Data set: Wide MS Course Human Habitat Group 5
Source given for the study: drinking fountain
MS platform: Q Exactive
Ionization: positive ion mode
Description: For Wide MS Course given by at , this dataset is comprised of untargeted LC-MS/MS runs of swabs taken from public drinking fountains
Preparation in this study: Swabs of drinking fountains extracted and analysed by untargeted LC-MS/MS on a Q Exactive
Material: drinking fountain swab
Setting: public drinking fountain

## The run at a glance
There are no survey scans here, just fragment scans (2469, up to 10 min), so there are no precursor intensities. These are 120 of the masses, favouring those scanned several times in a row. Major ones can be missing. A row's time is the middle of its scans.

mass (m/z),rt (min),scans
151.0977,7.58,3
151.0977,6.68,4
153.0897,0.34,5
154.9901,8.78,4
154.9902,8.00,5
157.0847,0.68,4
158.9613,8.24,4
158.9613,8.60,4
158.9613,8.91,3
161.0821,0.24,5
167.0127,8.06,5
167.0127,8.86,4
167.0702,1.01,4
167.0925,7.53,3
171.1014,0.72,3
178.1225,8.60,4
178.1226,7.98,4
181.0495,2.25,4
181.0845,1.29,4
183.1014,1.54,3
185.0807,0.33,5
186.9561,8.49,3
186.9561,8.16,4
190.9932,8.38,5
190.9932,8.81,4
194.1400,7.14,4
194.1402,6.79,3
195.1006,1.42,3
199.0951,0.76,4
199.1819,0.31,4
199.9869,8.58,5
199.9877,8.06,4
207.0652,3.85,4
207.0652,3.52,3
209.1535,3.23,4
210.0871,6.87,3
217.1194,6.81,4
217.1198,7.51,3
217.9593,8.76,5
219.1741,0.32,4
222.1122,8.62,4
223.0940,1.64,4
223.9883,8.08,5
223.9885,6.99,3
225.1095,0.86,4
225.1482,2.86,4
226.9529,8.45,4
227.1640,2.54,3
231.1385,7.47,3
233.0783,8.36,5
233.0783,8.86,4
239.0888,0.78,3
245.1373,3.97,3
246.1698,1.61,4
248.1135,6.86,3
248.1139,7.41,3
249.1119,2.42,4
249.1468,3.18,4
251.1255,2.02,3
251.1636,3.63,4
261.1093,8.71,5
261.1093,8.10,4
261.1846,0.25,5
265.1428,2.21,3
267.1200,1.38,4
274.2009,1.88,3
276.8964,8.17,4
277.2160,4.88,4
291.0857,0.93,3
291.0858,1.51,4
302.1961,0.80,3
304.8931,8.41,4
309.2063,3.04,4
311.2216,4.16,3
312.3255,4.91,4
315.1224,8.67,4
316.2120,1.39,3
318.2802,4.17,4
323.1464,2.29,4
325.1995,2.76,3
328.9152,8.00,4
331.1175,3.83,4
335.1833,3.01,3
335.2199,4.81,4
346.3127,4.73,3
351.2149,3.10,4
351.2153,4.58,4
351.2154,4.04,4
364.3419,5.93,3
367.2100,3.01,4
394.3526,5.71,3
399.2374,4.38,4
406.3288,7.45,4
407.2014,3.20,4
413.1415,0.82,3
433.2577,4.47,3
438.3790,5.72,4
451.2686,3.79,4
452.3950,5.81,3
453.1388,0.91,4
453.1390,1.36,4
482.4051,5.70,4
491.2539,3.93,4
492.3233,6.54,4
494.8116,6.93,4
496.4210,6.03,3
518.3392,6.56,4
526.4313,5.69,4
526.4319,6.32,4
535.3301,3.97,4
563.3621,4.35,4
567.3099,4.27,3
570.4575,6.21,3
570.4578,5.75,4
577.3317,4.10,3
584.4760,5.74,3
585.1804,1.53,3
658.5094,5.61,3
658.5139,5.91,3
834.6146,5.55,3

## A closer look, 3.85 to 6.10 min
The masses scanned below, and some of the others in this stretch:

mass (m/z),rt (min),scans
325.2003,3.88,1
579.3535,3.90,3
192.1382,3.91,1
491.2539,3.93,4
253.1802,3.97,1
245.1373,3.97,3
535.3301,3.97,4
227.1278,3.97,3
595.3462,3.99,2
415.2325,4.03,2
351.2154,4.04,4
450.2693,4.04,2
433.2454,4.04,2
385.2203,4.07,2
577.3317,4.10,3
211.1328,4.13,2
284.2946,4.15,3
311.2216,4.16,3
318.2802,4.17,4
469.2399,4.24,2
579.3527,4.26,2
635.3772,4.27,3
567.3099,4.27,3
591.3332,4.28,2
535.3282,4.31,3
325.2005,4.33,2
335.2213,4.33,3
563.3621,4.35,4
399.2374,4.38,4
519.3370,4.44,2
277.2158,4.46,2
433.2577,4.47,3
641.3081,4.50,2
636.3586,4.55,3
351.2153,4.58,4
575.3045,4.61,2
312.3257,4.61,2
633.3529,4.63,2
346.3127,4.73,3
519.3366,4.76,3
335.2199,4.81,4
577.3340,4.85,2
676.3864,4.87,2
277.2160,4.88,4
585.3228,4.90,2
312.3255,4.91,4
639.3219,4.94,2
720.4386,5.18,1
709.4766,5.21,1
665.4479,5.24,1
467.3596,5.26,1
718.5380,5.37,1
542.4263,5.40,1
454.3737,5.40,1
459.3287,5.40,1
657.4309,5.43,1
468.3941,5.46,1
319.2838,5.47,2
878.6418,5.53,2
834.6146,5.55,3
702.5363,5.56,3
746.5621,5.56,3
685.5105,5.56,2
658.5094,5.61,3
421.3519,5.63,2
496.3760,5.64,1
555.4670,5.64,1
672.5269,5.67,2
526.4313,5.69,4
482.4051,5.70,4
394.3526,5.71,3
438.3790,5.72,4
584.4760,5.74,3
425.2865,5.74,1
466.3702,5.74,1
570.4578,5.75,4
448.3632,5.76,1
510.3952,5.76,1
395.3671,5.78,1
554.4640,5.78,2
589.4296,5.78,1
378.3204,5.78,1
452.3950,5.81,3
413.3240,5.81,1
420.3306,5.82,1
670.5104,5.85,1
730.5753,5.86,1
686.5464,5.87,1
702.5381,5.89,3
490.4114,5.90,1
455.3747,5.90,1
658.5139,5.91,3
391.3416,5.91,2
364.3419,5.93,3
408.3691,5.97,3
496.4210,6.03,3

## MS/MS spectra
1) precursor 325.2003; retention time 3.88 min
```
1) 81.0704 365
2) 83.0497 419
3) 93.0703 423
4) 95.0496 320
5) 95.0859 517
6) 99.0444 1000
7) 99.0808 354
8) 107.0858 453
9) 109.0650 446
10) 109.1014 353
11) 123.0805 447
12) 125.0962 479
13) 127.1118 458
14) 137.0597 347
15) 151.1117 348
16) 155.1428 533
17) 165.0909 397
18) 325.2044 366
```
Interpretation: Ion C18H29O5+, likely [M+H]+ of C18H28O5; structure open.
Ranked candidates for C18H28O5 [M+H]+: Hymeglusin, CC(=CC(=O)O)C=C(C)CC(C)CCCCC1OC(=O)C1CO (0.09); CC12CC3OCCCC3OC1CC1OC3CCCOC3CC1O2 (0.05); something else (0.86)
Peaks: 81.0704 = C6H9+; 83.0497 = C5H7O+; 93.0703 = C7H9+; 95.0496 = C6H7O+; 95.0859 = C7H11+; 99.0444 = C5H7O2+; 99.0808 = C6H11O+; 107.0858 = C8H11+; 109.0650 = C7H9O+; 109.1014 = C8H13+; 127.1118 = C8H15O+ (C10H14O4 lost); 137.0597 = C8H9O2+ (C10H20O3 lost); 151.1117 = C10H15O+ (C8H14O4 lost); 155.1428 = C10H19O+ (C8H10O4 lost); 165.0909 = C10H13O2+ (C8H16O3 lost); 325.2044 = C18H29O5+ precursor

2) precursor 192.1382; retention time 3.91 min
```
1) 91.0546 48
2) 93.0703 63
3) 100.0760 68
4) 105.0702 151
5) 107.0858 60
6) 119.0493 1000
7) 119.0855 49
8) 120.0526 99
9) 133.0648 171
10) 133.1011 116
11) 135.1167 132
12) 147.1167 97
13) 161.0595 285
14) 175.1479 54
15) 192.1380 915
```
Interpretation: Composition C12H18NO+; not identified further.
Peaks: 91.0546 = C7H7+ (C5H11NO lost); 93.0703 = C7H9+ (C5H9NO lost); 100.0760 = C5H10NO+ (C7H8 lost); 105.0702 = C8H9+ (C4H9NO lost); 107.0858 = C8H11+ (C4H7NO lost); 119.0493 = C8H7O+ (C4H11N lost); 119.0855 = C9H11+ (C3H7NO lost); 133.0648 = C9H9O+ (C3H9N lost); 133.1011 = C10H13+ (C2H5NO lost); 135.1167 = C10H15+ (C2H3NO lost); 147.1167 = C11H15+ (CH3NO lost); 192.1380 = C12H18NO+ precursor

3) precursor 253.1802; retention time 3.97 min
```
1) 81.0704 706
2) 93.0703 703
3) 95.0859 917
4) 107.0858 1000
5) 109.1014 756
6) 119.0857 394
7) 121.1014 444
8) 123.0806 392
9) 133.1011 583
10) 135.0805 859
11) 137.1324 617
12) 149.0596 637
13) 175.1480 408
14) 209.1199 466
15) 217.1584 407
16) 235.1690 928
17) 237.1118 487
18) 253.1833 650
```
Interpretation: Level 3: C15H24O3 | [M+H]+ | Walleminone or isomer | C=C1CC(O)C(O)C(C)C(=O)CC2C1CC2(C)C.
Peaks: 81.0704 = C6H9+ (C9H16O3 lost); 93.0703 = C7H9+ (C8H16O3 lost); 95.0859 = C7H11+ (C8H14O3 lost); 107.0858 = C8H11+ (C7H14O3 lost); 109.1014 = C8H13+ (C7H12O3 lost); 119.0857 = C9H11+ (C6H14O3 lost); 133.1011 = C10H13+ (C5H12O3 lost); 175.1480 = C13H19+ (C2H6O3 lost); 217.1584 = C15H21O+ (2 H2O lost); 235.1690 = C15H23O2+ (H2O lost)

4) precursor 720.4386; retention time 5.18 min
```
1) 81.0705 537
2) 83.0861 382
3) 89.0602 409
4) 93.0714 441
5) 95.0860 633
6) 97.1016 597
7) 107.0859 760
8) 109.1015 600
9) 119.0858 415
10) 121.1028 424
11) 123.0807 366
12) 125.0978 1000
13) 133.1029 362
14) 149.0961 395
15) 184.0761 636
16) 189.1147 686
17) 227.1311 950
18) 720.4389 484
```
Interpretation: Fragments with one fitting formula: 149.0961 C10H13O+, 119.0858 C9H11+, 109.1015 C8H13+, 107.0859 C8H11+, 97.1016 C7H13+, 95.0860 C7H11+, 89.0602 C4H9O2+, 83.0861 C6H11+, 81.0705 C6H9+.

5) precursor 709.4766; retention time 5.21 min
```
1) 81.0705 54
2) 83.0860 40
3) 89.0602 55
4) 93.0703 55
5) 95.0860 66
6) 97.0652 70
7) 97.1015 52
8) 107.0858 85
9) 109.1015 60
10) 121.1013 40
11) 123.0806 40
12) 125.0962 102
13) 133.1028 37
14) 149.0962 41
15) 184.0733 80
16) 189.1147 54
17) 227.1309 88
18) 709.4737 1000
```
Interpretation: Fragments with one fitting formula: 149.0962 C10H13O+, 109.1015 C8H13+, 107.0858 C8H11+, 97.1015 C7H13+, 97.0652 C6H9O+, 95.0860 C7H11+, 93.0703 C7H9+, 89.0602 C4H9O2+, 83.0860 C6H11+, 81.0705 C6H9+.

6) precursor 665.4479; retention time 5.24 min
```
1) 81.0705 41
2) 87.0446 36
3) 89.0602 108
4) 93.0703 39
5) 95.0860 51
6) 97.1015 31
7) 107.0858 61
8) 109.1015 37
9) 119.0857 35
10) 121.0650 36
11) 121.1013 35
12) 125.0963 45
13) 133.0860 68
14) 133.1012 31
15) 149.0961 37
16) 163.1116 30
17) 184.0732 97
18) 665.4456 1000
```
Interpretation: Fragments with one fitting formula: 163.1116 C11H15O+, 149.0961 C10H13O+, 133.1012 C10H13+, 133.0860 C6H13O3+, 121.0650 C8H9O+, 119.0857 C9H11+, 109.1015 C8H13+, 107.0858 C8H11+, 97.1015 C7H13+, 95.0860 C7H11+, 93.0703 C7H9+, 89.0602 C4H9O2+, 87.0446 C4H7O2+, 81.0705 C6H9+.

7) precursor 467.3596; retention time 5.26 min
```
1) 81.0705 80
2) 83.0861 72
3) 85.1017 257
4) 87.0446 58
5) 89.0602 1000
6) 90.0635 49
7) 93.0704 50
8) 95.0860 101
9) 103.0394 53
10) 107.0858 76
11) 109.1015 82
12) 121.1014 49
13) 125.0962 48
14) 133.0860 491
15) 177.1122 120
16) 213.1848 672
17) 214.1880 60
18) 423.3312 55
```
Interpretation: Fragments with one fitting formula: 133.0860 C6H13O3+, 109.1015 C8H13+, 107.0858 C8H11+, 103.0394 C4H7O3+, 95.0860 C7H11+, 93.0704 C7H9+, 89.0602 C4H9O2+, 87.0446 C4H7O2+, 85.1017 C6H13+, 83.0861 C6H11+, 81.0705 C6H9+.

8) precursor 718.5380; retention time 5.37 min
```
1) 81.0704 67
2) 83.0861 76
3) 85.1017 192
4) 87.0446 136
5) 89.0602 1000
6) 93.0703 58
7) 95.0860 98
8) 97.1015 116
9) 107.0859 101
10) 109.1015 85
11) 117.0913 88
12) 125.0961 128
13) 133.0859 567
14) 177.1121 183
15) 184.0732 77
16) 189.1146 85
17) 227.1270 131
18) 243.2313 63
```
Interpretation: Formula candidates: C39H77NO8P+ 0.83. The first would be C39H76NO8P as [M+H]+. Under C39H77NO8P+: fragments: 243.2313 C15H31O2+, 227.1270 C12H19O4+, 184.0732 C5H15NO4P+, 117.0913 C6H13O2+, 109.1015 C8H13+, 107.0859 C8H11+, 97.1015 C7H13+, 95.0860 C7H11+, 93.0703 C7H9+, 87.0446 C4H7O2+, 85.1017 C6H13+, 83.0861 C6H11+, 81.0704 C6H9+.

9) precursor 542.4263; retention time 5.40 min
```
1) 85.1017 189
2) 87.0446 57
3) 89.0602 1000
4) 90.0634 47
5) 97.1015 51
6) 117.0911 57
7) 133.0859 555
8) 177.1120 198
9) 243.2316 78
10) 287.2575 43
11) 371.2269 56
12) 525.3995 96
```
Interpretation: [M+NH4]+ of C27H56O9; a weak lead is CCCCCCCCCCCOCCOCCOCCOCCOCCOCCOCCOCCO or something close to it.
Peaks: 85.1017 = C6H13+; 87.0446 = C4H7O2+; 89.0602 = C4H9O2+; 97.1015 = C7H13+; 117.0911 = C6H13O2+; 133.0859 = C6H13O3+; 177.1120 = C8H17O4+; 243.2316 = C15H31O2+; 287.2575 = C17H35O3+; 371.2269 = C16H35O9+ (C11H25N lost); 525.3995 = C27H57O9+ (NH3 lost)

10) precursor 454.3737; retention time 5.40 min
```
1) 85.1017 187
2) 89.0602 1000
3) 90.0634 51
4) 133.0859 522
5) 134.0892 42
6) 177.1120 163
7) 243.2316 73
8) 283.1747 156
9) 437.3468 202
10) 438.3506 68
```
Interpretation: [M+NH4]+ of C23H48O7; a weak lead is CCCCCCCCCCCOCCOCCOCCOCCOCCOCCO or something close to it.
Peaks: 85.1017 = C6H13+; 89.0602 = C4H9O2+; 133.0859 = C6H13O3+; 177.1120 = C8H17O4+; 243.2316 = C15H31O2+; 283.1747 = C12H27O7+ (C11H25N lost); 437.3468 = C23H49O7+ (NH3 lost)

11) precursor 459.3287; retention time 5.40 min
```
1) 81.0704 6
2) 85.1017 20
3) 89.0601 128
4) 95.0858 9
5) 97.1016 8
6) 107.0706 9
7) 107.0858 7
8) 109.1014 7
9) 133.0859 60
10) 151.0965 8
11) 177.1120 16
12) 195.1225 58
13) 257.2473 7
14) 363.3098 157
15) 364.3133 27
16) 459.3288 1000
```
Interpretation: Comes out with scan 10, and the two masses fit one molecule, C23H48O7, as [M+NH4]+ there and [M+Na]+ here. From this scan alone: Fragments with one fitting formula: 133.0859 C6H13O3+, 107.0706 C4H11O3+, 97.1016 C7H13+, 95.0858 C7H11+, 89.0601 C4H9O2+, 85.1017 C6H13+. Formula candidates: C23H48NaO7+ 0.37.

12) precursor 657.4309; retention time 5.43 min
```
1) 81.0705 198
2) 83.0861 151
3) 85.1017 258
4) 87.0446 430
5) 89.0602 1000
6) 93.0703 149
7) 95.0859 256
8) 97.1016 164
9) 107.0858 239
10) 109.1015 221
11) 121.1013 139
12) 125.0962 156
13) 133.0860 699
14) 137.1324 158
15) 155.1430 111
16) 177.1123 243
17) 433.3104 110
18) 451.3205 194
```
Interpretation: Formula candidates: C34H61N2O10+ 0.87. The first would be C34H60N2O10 as [M+H]+. Under C34H61N2O10+: assigned ions: 155.1430 C10H19O+, 137.1324 C10H17+, 109.1015 C8H13+, 107.0858 C8H11+, 97.1016 C7H13+, 95.0859 C7H11+, 93.0703 C7H9+, 87.0446 C4H7O2+, 85.1017 C6H13+, 83.0861 C6H11+, 81.0705 C6H9+.

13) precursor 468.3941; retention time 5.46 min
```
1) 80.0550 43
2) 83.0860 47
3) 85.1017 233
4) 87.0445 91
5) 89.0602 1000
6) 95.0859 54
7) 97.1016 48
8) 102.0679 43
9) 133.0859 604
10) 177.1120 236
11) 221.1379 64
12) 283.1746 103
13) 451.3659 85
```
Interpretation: Fragments with one fitting formula: 133.0859 C6H13O3+, 95.0859 C7H11+, 89.0602 C4H9O2+, 87.0445 C4H7O2+, 85.1017 C6H13+.

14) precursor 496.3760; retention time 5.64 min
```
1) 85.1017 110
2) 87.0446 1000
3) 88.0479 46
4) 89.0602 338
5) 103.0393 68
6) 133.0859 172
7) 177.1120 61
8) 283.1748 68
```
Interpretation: Formula candidates: C25H55NO6P+ 0.73. The first would be C25H54NO6P as [M+H]+. Under C25H55NO6P+: assigned ions: 103.0393 C4H7O3+, 87.0446 C4H7O2+, 85.1017 C6H13+.

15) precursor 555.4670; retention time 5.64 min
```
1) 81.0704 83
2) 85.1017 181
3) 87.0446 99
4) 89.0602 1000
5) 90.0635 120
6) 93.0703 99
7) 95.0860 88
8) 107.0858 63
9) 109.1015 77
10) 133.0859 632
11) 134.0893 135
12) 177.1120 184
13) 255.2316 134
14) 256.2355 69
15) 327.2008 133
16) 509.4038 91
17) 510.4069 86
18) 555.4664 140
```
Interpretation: Fragments with one fitting formula: 133.0859 C6H13O3+, 109.1015 C8H13+, 107.0858 C8H11+, 95.0860 C7H11+, 93.0703 C7H9+, 89.0602 C4H9O2+, 87.0446 C4H7O2+, 85.1017 C6H13+, 81.0704 C6H9+.

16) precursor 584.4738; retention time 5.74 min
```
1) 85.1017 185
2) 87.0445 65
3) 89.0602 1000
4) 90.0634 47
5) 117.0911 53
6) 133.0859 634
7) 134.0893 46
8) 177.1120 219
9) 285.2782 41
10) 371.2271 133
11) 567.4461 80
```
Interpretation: [M+NH4]+ of C30H62O9; a weak lead is CCCCCCCCCCCCCCOCCOCCOCCOCCOCCOCCOCCOCCO or something close to it. Class: Organooxygen compounds.
Peaks: 85.1017 = C6H13+; 87.0445 = C4H7O2+; 89.0602 = C4H9O2+; 117.0911 = C6H13O2+; 133.0859 = C6H13O3+; 177.1120 = C8H17O4+; 285.2782 = C18H37O2+; 371.2271 = C16H35O9+; 567.4461 = C30H63O9+ (NH3 lost)

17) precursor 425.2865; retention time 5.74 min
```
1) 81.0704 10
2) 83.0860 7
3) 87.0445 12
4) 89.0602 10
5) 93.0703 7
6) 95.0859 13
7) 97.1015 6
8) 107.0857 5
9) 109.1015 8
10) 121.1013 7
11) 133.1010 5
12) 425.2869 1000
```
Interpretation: Ion C22H42NaO6+, likely [M+Na]+ of C22H42O6; structure open.
Peaks: 81.0704 = C6H9+; 83.0860 = C6H11+; 87.0445 = C4H7O2+; 93.0703 = C7H9+; 95.0859 = C7H11+; 97.1015 = C7H13+; 107.0857 = C8H11+; 109.1015 = C8H13+; 133.1010 = C10H13+; 425.2869 = C22H42NaO6+ precursor

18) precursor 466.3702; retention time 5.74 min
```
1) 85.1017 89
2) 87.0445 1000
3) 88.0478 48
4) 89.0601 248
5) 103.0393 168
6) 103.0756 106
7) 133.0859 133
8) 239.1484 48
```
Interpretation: Best ion formula, uncertain: C24H52NO7+.
Ranked candidates for C24H48O7 [M+NH4]+: CCCCCCCCCCCCCCOCCOCCOCCOCCOCC(=O)O (0.31); something else (0.69)
Peaks: 85.1017 = C6H13+; 87.0445 = C4H7O2+; 103.0393 = C4H7O3+; 103.0756 = C5H11O2+; 239.1484 = C10H23O6+

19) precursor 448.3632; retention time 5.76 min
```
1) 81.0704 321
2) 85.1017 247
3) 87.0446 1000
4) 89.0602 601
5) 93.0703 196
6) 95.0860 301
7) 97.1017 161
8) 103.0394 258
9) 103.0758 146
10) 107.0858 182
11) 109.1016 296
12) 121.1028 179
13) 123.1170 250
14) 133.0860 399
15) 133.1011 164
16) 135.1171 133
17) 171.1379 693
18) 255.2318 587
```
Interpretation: Best ion formula, uncertain: C24H50NO6+. This ion alone may not settle the call.
Peaks: 81.0704 = C6H9+; 85.1017 = C6H13+; 87.0446 = C4H7O2+; 93.0703 = C7H9+; 95.0860 = C7H11+; 97.1017 = C7H13+; 103.0394 = C4H7O3+; 103.0758 = C5H11O2+; 107.0858 = C8H11+; 109.1016 = C8H13+; 123.1170 = C9H15+; 133.1011 = C10H13+; 135.1171 = C10H15+; 171.1379 = C10H19O2+; 255.2318 = C16H31O2+ (C8H19NO4 lost)

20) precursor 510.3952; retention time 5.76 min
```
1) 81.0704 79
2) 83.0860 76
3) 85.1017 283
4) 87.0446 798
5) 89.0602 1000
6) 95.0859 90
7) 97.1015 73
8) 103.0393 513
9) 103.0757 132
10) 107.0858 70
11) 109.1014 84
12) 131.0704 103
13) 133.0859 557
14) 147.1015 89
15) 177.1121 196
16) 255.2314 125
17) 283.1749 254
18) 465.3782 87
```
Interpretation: Fragments with one fitting formula: 147.1015 C7H15O3+, 133.0859 C6H13O3+, 131.0704 C6H11O3+, 109.1014 C8H13+, 107.0858 C8H11+, 103.0757 C5H11O2+, 103.0393 C4H7O3+, 97.1015 C7H13+, 95.0859 C7H11+, 89.0602 C4H9O2+, 87.0446 C4H7O2+, 85.1017 C6H13+, 83.0860 C6H11+, 81.0704 C6H9+.

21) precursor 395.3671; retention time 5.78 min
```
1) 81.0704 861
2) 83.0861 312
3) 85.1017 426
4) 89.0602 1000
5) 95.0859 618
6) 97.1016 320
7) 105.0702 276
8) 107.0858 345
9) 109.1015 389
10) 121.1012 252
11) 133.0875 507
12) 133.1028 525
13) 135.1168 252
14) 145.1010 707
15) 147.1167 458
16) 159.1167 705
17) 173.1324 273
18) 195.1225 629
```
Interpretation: Fragments with one fitting formula: 173.1324 C13H17+, 159.1167 C12H15+, 147.1167 C11H15+, 145.1010 C11H13+, 135.1168 C10H15+, 109.1015 C8H13+, 107.0858 C8H11+, 105.0702 C8H9+, 97.1016 C7H13+, 95.0859 C7H11+, 89.0602 C4H9O2+, 85.1017 C6H13+, 83.0861 C6H11+, 81.0704 C6H9+.

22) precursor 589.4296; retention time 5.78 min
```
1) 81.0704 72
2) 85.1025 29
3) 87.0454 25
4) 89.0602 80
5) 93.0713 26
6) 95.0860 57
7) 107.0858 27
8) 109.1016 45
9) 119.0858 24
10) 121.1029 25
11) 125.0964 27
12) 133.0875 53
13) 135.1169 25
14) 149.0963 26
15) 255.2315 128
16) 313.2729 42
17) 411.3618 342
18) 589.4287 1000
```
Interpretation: Appears at about the same time as scan 16, and together they fit one molecule, C30H62O9, as [M+NH4]+ there and [M+Na]+ here. The ion is then C30H62NaO9+.
Peaks: 81.0704 = C6H9+; 89.0602 = C4H9O2+; 95.0860 = C7H11+; 107.0858 = C8H11+; 109.1016 = C8H13+; 119.0858 = C9H11+; 135.1169 = C10H15+; 149.0963 = C10H13O+; 255.2315 = C16H31O2+; 313.2729 = C19H37O3+; 589.4287 = C30H62NaO9+ precursor

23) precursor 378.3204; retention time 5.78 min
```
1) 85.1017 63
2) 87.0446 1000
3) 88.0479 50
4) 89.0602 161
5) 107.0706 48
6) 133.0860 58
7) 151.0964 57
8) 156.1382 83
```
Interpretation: Best ion formula, uncertain: C20H44NO5+. This ion alone may not settle the call.
Peaks: 85.1017 = C6H13+; 87.0446 = C4H7O2+; 107.0706 = C4H11O3+; 151.0964 = C6H15O4+; 156.1382 = C9H18NO+

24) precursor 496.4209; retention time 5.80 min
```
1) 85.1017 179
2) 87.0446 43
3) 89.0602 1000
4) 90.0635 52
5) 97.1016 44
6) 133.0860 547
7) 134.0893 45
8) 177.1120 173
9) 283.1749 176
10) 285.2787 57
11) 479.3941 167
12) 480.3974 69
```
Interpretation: [M+NH4]+ of C26H54O7; a weak lead is 3,6,9,12,15,18-Hexaoxadotriacontan-1-ol, CCCCCCCCCCCCCCOCCOCCOCCOCCOCCOCCO or something close to it.
Peaks: 85.1017 = C6H13+; 87.0446 = C4H7O2+; 97.1016 = C7H13+; 283.1749 = C12H27O7+; 479.3941 = C26H55O7+ (NH3 lost)

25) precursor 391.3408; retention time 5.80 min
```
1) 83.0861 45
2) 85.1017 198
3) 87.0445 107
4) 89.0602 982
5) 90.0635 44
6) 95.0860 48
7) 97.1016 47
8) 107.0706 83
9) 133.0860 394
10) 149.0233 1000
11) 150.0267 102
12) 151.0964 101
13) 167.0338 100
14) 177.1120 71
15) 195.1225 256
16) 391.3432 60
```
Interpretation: Composition C22H47O5+; not identified further.
Peaks: 83.0861 = C6H11+; 85.1017 = C6H13+; 87.0445 = C4H7O2+; 95.0860 = C7H11+; 97.1016 = C7H13+; 107.0706 = C4H11O3+; 151.0964 = C6H15O4+; 195.1225 = C8H19O5+ (C14H28 lost); 391.3432 = C22H47O5+ precursor

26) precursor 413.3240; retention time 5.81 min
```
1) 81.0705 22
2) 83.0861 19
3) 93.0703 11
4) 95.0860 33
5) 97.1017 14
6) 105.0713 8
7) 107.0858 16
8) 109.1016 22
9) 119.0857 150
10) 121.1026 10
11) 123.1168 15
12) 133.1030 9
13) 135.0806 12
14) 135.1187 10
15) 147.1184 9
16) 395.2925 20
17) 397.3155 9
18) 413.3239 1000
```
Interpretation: [M+Na]+ of C22H46O5; a weak lead is 2-[2-[2-(2-tetradecoxyethoxy)ethoxy]ethoxy]ethanol, CCCCCCCCCCCCCCOCCOCCOCCOCCO or something close to it. Class: Organooxygen compounds. This ion alone may not settle the call.
Peaks: 81.0705 = C6H9+; 83.0861 = C6H11+; 93.0703 = C7H9+; 95.0860 = C7H11+; 97.1017 = C7H13+; 107.0858 = C8H11+; 109.1016 = C8H13+; 119.0857 = C9H11+; 123.1168 = C9H15+; 413.3239 = C22H46NaO5+ precursor

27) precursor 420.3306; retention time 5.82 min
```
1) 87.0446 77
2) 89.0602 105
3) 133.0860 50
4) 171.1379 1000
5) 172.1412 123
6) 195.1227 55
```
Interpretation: Comes out with scan 17, and together they fit one molecule, C22H42O6, as [M+Na]+ there and [M+NH4]+ here. The ion is then C22H46NO6+.
Ranked candidates for C22H42O6 [M+NH4]+: 2-[2-(2-octanoyloxyethoxy)ethoxy]ethyl octanoate, CCCCCCCC(=O)OCCOCCOCCOC(=O)CCCCCCC (0.13); Triethylene glycol bis(2-ethylhexanoate), CCCCC(CC)C(=O)OCCOCCOCCOC(=O)C(CC)CCCC (0.04); Span 40, CCCCCCCCCCCCCCCC(=O)OCC(O)C1OCC(O)C1O (0.03); something else (0.80)
Peaks: 87.0446 = C4H7O2+; 171.1379 = C10H19O2+; 195.1227 = C8H19O5+

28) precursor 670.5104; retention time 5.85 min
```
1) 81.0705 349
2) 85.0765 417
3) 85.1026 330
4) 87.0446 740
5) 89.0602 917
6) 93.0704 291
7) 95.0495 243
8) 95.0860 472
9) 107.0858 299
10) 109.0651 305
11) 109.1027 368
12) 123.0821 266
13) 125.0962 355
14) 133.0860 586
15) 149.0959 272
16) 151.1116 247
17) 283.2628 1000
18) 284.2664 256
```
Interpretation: Composition C34H72NO11+; not identified further. Class: Fatty Acyls. A better scan would help confirm this.
Peaks: 81.0705 = C6H9+; 87.0446 = C4H7O2+; 89.0602 = C4H9O2+; 93.0704 = C7H9+; 95.0495 = C6H7O+; 95.0860 = C7H11+; 107.0858 = C8H11+; 109.0651 = C7H9O+; 133.0860 = C6H13O3+; 149.0959 = C10H13O+; 151.1116 = C10H15O+; 283.2628 = C18H35O2+

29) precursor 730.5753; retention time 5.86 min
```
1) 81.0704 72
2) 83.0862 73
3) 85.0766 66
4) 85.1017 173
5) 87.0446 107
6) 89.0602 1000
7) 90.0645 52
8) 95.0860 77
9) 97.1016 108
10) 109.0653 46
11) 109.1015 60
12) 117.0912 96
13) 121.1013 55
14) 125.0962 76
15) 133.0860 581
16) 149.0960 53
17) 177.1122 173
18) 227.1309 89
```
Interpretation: Fragments with one fitting formula: 149.0960 C10H13O+, 133.0860 C6H13O3+, 117.0912 C6H13O2+, 109.1015 C8H13+, 97.1016 C7H13+, 95.0860 C7H11+, 89.0602 C4H9O2+, 87.0446 C4H7O2+, 85.1017 C6H13+, 85.0766 C4H9N2+, 83.0862 C6H11+, 81.0704 C6H9+.

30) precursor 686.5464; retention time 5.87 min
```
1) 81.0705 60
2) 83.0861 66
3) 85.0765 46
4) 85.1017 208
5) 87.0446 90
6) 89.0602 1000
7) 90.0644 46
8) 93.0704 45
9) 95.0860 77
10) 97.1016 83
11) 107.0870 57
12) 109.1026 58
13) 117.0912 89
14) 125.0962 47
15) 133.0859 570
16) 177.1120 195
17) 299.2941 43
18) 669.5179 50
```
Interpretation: Fragments with one fitting formula: 133.0859 C6H13O3+, 117.0912 C6H13O2+, 97.1016 C7H13+, 95.0860 C7H11+, 89.0602 C4H9O2+, 87.0446 C4H7O2+, 85.1017 C6H13+, 83.0861 C6H11+, 81.0705 C6H9+.

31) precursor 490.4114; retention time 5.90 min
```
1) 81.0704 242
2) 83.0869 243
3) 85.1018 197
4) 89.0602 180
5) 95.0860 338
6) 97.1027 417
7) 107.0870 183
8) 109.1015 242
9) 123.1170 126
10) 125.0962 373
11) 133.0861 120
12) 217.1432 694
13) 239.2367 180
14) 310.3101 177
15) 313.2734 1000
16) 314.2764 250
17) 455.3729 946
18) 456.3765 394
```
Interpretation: Best ion formula, uncertain: C27H56NO6+.
Peaks: 81.0704 = C6H9+; 85.1018 = C6H13+; 95.0860 = C7H11+; 109.1015 = C8H13+; 123.1170 = C9H15+; 217.1432 = C11H21O4+; 239.2367 = C16H31O+; 310.3101 = C20H40NO+ (C7H16O5 lost); 313.2734 = C19H37O3+ (C8H19NO3 lost); 455.3729 = C27H51O5+ (H2O + NH3 lost)

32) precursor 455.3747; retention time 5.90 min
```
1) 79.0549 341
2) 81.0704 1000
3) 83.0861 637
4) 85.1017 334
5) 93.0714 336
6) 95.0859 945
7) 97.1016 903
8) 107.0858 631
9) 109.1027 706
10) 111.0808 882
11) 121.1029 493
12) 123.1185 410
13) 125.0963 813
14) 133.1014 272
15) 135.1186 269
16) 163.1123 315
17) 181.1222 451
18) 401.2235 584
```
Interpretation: Best ion formula, uncertain: C27H51O5+. This ion alone may not settle the call.
Peaks: 79.0549 = C6H7+; 81.0704 = C6H9+; 83.0861 = C6H11+; 85.1017 = C6H13+; 95.0859 = C7H11+; 97.1016 = C7H13+; 107.0858 = C8H11+; 111.0808 = C7H11O+; 133.1014 = C10H13+; 163.1123 = C11H15O+; 181.1222 = C11H17O2+

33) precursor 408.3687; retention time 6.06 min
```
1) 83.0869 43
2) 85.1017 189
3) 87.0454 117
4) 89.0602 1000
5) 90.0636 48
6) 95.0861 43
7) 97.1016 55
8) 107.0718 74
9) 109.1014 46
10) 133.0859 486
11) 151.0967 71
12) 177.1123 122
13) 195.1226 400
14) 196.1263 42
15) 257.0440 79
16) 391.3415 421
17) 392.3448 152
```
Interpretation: [M+NH4]+ of C22H46O5; a weak lead is 2-[2-[2-(2-tetradecoxyethoxy)ethoxy]ethoxy]ethanol, CCCCCCCCCCCCCCOCCOCCOCCOCCO or something close to it.
Peaks: 85.1017 = C6H13+; 95.0861 = C7H11+; 97.1016 = C7H13+; 109.1014 = C8H13+; 151.0967 = C6H15O4+; 195.1226 = C8H19O5+; 391.3415 = C22H47O5+ (NH3 lost)

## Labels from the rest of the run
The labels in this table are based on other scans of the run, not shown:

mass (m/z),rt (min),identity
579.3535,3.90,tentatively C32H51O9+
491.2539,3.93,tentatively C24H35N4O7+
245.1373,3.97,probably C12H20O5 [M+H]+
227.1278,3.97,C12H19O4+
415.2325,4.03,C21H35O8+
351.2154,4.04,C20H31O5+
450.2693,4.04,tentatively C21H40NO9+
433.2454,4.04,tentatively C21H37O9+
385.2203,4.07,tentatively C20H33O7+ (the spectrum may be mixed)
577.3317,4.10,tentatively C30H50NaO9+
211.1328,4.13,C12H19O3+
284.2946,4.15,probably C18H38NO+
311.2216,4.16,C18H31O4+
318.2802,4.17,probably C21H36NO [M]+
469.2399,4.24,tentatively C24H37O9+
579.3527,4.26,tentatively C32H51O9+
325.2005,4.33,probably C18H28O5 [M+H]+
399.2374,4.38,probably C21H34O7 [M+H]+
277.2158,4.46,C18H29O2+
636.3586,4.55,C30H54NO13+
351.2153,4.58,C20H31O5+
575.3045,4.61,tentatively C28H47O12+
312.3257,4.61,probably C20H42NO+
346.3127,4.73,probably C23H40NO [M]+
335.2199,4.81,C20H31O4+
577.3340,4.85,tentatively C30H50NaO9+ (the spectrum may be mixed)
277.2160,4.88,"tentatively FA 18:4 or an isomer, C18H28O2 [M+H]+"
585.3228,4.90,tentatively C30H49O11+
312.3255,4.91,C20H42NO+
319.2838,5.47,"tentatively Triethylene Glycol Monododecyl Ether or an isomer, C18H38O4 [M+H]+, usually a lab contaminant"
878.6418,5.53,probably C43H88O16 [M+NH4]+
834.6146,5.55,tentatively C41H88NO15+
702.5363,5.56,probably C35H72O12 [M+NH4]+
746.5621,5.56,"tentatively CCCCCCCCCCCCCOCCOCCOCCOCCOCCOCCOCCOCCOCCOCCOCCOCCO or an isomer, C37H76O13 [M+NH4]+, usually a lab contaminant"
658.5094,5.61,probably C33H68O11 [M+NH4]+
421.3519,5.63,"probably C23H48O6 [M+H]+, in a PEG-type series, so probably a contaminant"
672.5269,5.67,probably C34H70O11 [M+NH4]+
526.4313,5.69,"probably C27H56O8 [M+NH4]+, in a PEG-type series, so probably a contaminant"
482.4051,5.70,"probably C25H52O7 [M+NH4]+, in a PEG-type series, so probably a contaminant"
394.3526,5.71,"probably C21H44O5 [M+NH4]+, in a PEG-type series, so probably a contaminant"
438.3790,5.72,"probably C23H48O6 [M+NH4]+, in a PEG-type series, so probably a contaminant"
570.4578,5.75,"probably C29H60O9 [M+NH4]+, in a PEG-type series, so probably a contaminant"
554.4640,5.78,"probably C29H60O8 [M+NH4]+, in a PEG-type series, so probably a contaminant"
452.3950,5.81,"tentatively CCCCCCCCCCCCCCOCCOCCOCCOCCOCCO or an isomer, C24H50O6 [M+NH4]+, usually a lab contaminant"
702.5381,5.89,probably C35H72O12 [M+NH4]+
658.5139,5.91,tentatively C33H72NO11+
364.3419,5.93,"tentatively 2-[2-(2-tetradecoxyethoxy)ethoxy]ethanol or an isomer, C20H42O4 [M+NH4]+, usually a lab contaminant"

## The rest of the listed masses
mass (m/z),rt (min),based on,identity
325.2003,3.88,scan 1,probably C18H28O5 [M+H]+
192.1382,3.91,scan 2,C12H18NO+
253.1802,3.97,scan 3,"tentatively Walleminone or an isomer, C15H24O3 [M+H]+"
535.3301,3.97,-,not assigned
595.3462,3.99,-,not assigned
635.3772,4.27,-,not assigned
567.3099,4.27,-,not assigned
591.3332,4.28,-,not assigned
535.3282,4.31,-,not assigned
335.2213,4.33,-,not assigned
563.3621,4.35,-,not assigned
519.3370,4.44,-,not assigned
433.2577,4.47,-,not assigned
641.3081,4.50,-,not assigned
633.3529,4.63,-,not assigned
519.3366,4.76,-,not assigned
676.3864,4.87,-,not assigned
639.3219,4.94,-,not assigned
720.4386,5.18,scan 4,not assigned
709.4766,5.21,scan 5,not assigned
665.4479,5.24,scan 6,not assigned
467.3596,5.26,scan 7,not assigned
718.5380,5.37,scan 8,not assigned
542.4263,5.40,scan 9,"tentatively CCCCCCCCCCCOCCOCCOCCOCCOCCOCCOCCOCCO or an isomer, C27H56O9 [M+NH4]+, usually a lab contaminant"
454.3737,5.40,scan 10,"tentatively CCCCCCCCCCCOCCOCCOCCOCCOCCOCCO or an isomer, C23H48O7 [M+NH4]+, usually a lab contaminant"
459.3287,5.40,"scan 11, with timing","probably [M+Na]+ of the molecule that gives 454.3737 (tentatively CCCCCCCCCCCOCCOCCOCCOCCOCCOCCO or an isomer), usually a lab contaminant"
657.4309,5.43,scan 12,not assigned
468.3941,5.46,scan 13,not assigned
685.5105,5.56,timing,probably [M+H]+ of the molecule that gives 702.5363 (C35H72O12)
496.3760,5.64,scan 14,not assigned
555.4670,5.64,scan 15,not assigned
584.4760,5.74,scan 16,"tentatively CCCCCCCCCCCCCCOCCOCCOCCOCCOCCOCCOCCOCCO or an isomer, C30H62O9 [M+NH4]+, usually a lab contaminant"
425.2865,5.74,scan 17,probably C22H42O6 [M+Na]+
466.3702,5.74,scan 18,tentatively C24H52NO7+
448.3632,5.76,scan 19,tentatively C24H50NO6+
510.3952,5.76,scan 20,not assigned
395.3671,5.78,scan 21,not assigned
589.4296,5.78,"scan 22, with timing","probably [M+Na]+ of the molecule that gives 584.4760 (tentatively CCCCCCCCCCCCCCOCCOCCOCCOCCOCCOCCOCCOCCO or an isomer), usually a lab contaminant"
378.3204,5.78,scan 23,tentatively C20H44NO5+
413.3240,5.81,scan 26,"tentatively 2-[2-[2-(2-tetradecoxyethoxy)ethoxy]ethoxy]ethanol or an isomer, C22H46O5 [M+Na]+, usually a lab contaminant"
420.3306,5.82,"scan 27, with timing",probably [M+NH4]+ of the molecule that gives 425.2865 (C22H42O6)
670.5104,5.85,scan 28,probably C34H72NO11+
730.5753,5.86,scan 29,not assigned
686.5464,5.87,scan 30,not assigned
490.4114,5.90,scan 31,tentatively C27H56NO6+
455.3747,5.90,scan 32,tentatively C27H51O5+
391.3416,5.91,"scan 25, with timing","probably [M+H]+ of the molecule that gives 408.3691 (C22H46O5), usually a lab contaminant"
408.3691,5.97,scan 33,"tentatively 2-[2-[2-(2-tetradecoxyethoxy)ethoxy]ethoxy]ethanol or an isomer, C22H46O5 [M+NH4]+, usually a lab contaminant"
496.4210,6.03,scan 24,"tentatively 3,6,9,12,15,18-Hexaoxadotriacontan-1-ol or an isomer, C26H54O7 [M+NH4]+, usually a lab contaminant"

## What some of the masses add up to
- At 5.40 min, 2 masses probably come from one molecule, tentatively CCCCCCCCCCCOCCOCCOCCOCCOCCOCCO or an isomer (C23H48O7), usually a lab contaminant: 454.3737 [M+NH4]+ and 459.3287 [M+Na]+.
- At 5.56 min, 2 masses probably come from one molecule, C35H72O12: 702.5363 [M+NH4]+ and 685.5105 [M+H]+.
- At 5.74 min, 2 masses probably come from one molecule, tentatively CCCCCCCCCCCCCCOCCOCCOCCOCCOCCOCCOCCOCCO or an isomer (C30H62O9), usually a lab contaminant: 584.4760 [M+NH4]+ and 589.4296 [M+Na]+.
- At 5.74 min, 2 masses probably come from one molecule, C22H42O6: 425.2865 [M+Na]+ and 420.3306 [M+NH4]+.
- At 5.97 min, 2 masses probably come from one molecule, tentatively 2-[2-[2-(2-tetradecoxyethoxy)ethoxy]ethoxy]ethanol or an isomer (C22H46O5), usually a lab contaminant: 408.3691 [M+NH4]+ and 391.3416 [M+H]+.